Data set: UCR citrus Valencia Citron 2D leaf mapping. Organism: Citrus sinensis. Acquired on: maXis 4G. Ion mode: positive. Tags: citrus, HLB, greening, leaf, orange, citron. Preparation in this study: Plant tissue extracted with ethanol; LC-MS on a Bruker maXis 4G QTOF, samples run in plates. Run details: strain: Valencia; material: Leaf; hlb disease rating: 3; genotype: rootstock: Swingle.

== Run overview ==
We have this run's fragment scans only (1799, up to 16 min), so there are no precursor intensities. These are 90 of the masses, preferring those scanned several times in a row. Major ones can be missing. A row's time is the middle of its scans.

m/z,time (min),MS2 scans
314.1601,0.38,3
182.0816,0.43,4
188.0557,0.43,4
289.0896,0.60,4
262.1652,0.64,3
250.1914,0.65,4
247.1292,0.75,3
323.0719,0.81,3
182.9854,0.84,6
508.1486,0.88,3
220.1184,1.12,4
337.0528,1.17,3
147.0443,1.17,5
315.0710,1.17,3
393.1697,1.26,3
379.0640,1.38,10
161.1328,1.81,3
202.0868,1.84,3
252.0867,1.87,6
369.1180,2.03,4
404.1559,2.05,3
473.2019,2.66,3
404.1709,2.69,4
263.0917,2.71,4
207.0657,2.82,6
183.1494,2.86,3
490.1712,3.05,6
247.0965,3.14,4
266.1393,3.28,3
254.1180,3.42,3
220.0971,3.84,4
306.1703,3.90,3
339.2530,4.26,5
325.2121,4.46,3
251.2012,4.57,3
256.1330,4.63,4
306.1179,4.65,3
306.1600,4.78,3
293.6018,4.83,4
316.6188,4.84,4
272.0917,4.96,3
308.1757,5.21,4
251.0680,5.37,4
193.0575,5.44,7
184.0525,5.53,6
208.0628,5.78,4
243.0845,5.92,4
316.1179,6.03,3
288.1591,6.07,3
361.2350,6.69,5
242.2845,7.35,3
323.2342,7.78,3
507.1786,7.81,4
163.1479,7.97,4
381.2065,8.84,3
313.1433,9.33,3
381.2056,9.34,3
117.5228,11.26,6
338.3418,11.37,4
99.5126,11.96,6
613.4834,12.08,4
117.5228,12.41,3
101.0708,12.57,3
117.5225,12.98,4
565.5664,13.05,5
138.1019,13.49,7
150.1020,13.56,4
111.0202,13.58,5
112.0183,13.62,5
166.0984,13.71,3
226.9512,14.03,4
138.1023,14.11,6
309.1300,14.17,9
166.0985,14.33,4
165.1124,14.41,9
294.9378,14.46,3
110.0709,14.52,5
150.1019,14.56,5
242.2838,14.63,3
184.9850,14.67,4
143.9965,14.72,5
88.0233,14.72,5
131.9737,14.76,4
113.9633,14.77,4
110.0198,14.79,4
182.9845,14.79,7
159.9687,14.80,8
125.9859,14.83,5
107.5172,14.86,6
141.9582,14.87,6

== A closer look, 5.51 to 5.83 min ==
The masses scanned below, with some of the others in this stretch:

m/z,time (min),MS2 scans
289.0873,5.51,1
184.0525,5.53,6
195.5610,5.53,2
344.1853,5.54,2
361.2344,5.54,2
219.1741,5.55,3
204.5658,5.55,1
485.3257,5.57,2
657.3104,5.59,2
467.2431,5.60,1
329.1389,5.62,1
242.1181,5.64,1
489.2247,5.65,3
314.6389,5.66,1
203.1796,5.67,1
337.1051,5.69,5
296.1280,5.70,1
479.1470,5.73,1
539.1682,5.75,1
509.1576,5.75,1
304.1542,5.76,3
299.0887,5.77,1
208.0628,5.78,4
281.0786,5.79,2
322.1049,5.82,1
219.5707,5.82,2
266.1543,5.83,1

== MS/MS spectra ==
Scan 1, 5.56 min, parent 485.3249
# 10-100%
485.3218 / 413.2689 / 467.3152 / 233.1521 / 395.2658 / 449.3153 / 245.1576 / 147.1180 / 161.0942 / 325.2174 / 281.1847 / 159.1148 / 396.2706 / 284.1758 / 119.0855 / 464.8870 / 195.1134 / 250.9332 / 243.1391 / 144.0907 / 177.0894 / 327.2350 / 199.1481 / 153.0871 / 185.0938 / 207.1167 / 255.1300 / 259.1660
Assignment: Best ion formula, uncertain: C30H45O5+.

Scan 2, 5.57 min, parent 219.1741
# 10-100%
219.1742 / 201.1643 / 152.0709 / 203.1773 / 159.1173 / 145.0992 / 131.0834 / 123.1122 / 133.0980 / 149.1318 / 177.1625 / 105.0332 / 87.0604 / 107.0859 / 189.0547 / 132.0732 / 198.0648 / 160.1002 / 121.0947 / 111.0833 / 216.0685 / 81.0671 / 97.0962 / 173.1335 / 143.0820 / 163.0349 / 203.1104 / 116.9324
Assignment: The ion is C15H23O+. Some main peaks are unassigned, so the spectrum may be mixed.

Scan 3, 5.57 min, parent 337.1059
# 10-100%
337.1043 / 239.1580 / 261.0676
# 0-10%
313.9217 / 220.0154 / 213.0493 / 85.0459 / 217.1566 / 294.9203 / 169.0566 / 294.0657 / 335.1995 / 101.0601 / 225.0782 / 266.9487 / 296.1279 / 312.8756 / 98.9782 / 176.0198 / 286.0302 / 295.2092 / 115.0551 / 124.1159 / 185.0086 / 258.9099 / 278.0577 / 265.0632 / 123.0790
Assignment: The ion is C18H18NaO5+. This ion alone may not settle the call.

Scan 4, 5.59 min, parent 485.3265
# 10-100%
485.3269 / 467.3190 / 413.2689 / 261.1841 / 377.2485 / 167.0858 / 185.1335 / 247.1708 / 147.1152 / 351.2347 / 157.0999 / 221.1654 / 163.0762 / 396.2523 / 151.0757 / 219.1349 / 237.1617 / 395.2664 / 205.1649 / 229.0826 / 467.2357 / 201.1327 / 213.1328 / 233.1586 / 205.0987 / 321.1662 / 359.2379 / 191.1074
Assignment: Best ion formula, uncertain: C30H45O5+.

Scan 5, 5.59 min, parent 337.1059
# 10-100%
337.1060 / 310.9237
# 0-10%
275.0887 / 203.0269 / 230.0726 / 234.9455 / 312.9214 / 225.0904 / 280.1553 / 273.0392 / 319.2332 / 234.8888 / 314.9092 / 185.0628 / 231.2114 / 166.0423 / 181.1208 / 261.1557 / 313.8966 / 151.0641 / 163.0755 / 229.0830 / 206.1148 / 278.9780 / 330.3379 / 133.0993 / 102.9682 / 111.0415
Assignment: The ion is C18H18NaO5+. This ion alone may not settle the call.

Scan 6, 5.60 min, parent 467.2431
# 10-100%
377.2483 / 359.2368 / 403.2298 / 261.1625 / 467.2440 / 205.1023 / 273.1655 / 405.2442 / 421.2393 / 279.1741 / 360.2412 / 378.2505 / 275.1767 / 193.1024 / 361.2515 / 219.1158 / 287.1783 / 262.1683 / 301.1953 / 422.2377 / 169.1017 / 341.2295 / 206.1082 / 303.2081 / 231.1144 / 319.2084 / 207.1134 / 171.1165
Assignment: Best ion formula, uncertain: C28H35O6+.
Peak assignments: m/z 169.1017 C13H13+ | m/z 171.1165 C13H15+ | m/z 193.1024 C15H13+ | m/z 205.1023 C16H13+ | m/z 219.1158 C17H15+ | m/z 261.1625 C20H21+ | m/z 273.1655 C21H21+ | m/z 279.1741 C20H23O+ | m/z 287.1783 C22H23+ | m/z 301.1953 C23H25+ | m/z 303.2081 C23H27+ | m/z 319.2084 C23H27O+ | m/z 359.2368 C26H31O+ | m/z 361.2515 C26H33O+ | m/z 377.2483 C26H33O2+ | m/z 403.2298 C27H31O3+ | m/z 405.2442 C27H33O3+ | m/z 421.2393 C27H33O4+ | m/z 467.2440 precursor

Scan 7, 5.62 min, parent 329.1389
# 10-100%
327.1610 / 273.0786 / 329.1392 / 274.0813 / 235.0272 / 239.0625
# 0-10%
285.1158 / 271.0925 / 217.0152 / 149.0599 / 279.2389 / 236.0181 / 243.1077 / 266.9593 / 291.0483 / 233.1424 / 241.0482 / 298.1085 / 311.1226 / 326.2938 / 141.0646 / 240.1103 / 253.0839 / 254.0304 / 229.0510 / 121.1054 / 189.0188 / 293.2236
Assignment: Best ion formula, uncertain: C19H21O5+. A better scan would help confirm this. Some main peaks are unassigned, so the spectrum may be mixed.

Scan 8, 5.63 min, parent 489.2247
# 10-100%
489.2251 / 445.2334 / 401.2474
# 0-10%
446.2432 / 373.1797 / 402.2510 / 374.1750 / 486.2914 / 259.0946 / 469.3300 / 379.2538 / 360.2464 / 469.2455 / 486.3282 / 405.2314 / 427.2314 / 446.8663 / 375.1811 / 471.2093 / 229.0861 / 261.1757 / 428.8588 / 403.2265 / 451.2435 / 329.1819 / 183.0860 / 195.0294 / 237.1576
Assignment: C28H34NaO6+; most likely C28H34O6 as [M+Na]+. No structure assigned.
Peak assignments: m/z 183.0860 C6H15O6+ | m/z 195.0294 C9H7O5+ | m/z 229.0861 C14H13O3+ | m/z 445.2334 C27H34NaO4+ | m/z 489.2251 precursor

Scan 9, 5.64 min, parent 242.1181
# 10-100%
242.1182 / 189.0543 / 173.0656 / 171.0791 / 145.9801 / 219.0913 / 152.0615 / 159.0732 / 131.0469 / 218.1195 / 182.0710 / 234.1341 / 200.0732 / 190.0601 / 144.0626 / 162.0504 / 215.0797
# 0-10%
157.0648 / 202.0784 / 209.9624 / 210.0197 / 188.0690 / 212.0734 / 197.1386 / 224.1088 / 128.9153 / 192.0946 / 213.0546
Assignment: Best ion formula, uncertain: C15H16NO2+.

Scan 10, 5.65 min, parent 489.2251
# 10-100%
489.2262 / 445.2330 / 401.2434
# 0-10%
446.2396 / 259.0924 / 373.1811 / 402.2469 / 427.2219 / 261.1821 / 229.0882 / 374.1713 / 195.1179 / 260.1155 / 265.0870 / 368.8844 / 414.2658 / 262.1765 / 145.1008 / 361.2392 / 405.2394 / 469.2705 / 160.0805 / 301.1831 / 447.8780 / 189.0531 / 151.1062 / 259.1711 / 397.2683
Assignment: C28H34NaO6+; most likely C28H34O6 as [M+Na]+. No structure assigned. A better scan would help confirm this.
Peak assignments: m/z 145.1008 C11H13+ | m/z 195.1179 C15H15+ | m/z 229.0882 C14H13O3+ | m/z 259.0924 C13H16NaO4+ | m/z 259.1711 C17H23O2+ | m/z 261.1821 C15H26NaO2+ | m/z 265.0870 C17H13O3+ | m/z 401.2434 C26H34NaO2+ | m/z 427.2219 C27H32NaO3+ | m/z 445.2330 C27H34NaO4+ | m/z 489.2262 precursor

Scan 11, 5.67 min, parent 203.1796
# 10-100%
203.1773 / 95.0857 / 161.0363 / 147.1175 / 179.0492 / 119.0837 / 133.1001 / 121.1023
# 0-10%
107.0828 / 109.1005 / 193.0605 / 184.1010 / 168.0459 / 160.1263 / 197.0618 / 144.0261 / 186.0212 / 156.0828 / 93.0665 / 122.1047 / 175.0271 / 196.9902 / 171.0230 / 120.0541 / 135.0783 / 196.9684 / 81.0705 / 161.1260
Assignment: Neutral losses: C4H8 to 147.1175. Small ions: 147.1175 C11H15+, 121.1023 C9H13+, 95.0857 C7H11+, 81.0705 C6H9+. Formula: undetermined. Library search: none.

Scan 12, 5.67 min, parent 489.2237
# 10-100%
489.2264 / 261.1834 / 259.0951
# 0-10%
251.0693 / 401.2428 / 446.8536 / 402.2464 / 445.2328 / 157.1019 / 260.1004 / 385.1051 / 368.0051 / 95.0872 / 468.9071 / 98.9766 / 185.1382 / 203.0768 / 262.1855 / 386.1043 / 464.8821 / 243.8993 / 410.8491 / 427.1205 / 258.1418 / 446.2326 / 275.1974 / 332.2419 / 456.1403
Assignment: The ion is C28H34NaO6+. A better scan would help confirm this.

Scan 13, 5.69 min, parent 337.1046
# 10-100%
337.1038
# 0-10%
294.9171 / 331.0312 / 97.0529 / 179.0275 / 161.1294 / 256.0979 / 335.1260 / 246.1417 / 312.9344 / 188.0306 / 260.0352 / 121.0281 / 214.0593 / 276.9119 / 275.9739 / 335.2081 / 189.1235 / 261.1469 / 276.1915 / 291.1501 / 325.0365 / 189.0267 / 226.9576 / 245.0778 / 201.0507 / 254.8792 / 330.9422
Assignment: The ion is C18H18NaO5+. This ion alone may not settle the call.

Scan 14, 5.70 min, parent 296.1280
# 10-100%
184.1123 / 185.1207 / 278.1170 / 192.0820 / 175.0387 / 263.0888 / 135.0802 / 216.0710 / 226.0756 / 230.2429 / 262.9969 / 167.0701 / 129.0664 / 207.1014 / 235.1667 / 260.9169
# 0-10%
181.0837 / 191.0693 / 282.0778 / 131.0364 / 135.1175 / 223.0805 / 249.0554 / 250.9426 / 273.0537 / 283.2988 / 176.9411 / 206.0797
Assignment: Best ion formula, uncertain: C18H18NO3+.
Peak assignments: m/z 135.0802 C9H11O+ | m/z 167.0701 C9H11O3+ | m/z 175.0387 C10H7O3+ | m/z 184.1123 C13H14N+ | m/z 191.0693 C11H11O3+ | m/z 192.0820 C14H10N+ | m/z 206.0797 C11H12NO3+ | m/z 207.1014 C12H15O3+ | m/z 278.1170 C18H16NO2+

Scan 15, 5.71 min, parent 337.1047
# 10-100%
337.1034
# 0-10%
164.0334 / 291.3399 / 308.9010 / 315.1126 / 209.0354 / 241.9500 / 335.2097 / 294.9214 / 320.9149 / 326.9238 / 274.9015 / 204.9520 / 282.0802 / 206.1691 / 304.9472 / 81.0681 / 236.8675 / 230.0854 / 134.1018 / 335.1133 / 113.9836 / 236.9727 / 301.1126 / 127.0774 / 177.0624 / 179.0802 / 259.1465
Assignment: Best ion formula, uncertain: C18H18NaO5+. This ion alone may not settle the call.

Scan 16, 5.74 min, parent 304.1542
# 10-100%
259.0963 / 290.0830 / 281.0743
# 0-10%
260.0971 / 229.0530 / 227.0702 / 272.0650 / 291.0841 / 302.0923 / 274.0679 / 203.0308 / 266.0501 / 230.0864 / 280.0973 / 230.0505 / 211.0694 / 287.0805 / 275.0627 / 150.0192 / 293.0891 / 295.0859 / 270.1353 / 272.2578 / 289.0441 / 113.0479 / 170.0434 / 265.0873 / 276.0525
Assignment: Best ion formula, uncertain: C17H22NO4+.
Peak assignments: m/z 227.0702 C14H11O3+ | m/z 259.0963 C15H15O4+

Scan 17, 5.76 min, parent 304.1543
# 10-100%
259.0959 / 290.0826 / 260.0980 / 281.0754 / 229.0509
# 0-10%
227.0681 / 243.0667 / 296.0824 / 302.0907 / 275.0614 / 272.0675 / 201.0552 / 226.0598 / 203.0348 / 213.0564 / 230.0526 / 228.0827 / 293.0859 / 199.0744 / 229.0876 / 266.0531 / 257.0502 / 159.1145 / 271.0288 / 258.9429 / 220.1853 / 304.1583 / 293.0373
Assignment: Best ion formula, uncertain: C17H22NO4+.
Peak assignments: m/z 259.0959 C15H15O4+

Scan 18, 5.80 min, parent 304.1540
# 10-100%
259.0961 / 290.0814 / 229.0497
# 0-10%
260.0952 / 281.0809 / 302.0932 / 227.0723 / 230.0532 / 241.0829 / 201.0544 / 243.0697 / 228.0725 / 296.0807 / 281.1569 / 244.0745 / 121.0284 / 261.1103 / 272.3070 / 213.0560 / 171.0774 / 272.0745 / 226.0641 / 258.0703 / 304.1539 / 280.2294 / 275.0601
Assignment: Best ion formula, uncertain: C17H22NO4+.
Peak assignments: m/z 227.0723 C14H11O3+ | m/z 259.0961 C15H15O4+ | m/z 304.1539 precursor

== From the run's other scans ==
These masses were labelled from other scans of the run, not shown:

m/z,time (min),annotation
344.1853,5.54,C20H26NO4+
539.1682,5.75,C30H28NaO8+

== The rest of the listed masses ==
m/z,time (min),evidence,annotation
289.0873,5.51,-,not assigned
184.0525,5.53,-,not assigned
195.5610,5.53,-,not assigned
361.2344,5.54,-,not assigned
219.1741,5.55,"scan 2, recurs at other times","probably C15H23O+ (the spectrum may be mixed) (perhaps background, or a peak's tail)"
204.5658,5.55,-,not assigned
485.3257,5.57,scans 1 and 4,tentatively C30H45O5+
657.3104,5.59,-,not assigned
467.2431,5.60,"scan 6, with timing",probably [M+H]+ of the molecule that gives 489.2247 (C28H34O6)
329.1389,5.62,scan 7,tentatively C19H21O5+ (the spectrum may be mixed)
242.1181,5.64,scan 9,tentatively C15H16NO2+
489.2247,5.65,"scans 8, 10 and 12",probably C28H34O6 [M+Na]+
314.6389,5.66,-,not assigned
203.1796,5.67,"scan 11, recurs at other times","not assigned (perhaps background, or a peak's tail)"
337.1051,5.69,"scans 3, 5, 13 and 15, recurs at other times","probably C18H18NaO5+ (perhaps background, or a peak's tail)"
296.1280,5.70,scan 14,tentatively C18H18NO3+
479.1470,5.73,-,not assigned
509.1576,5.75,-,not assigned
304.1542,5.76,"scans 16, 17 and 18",tentatively C17H22NO4+
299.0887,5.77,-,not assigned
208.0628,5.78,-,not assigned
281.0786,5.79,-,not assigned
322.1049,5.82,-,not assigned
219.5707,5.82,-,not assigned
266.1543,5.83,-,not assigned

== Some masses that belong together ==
- At 5.65 min, 2 masses probably come from one molecule, C28H34O6: 489.2247 [M+Na]+ and 467.2431 [M+H]+.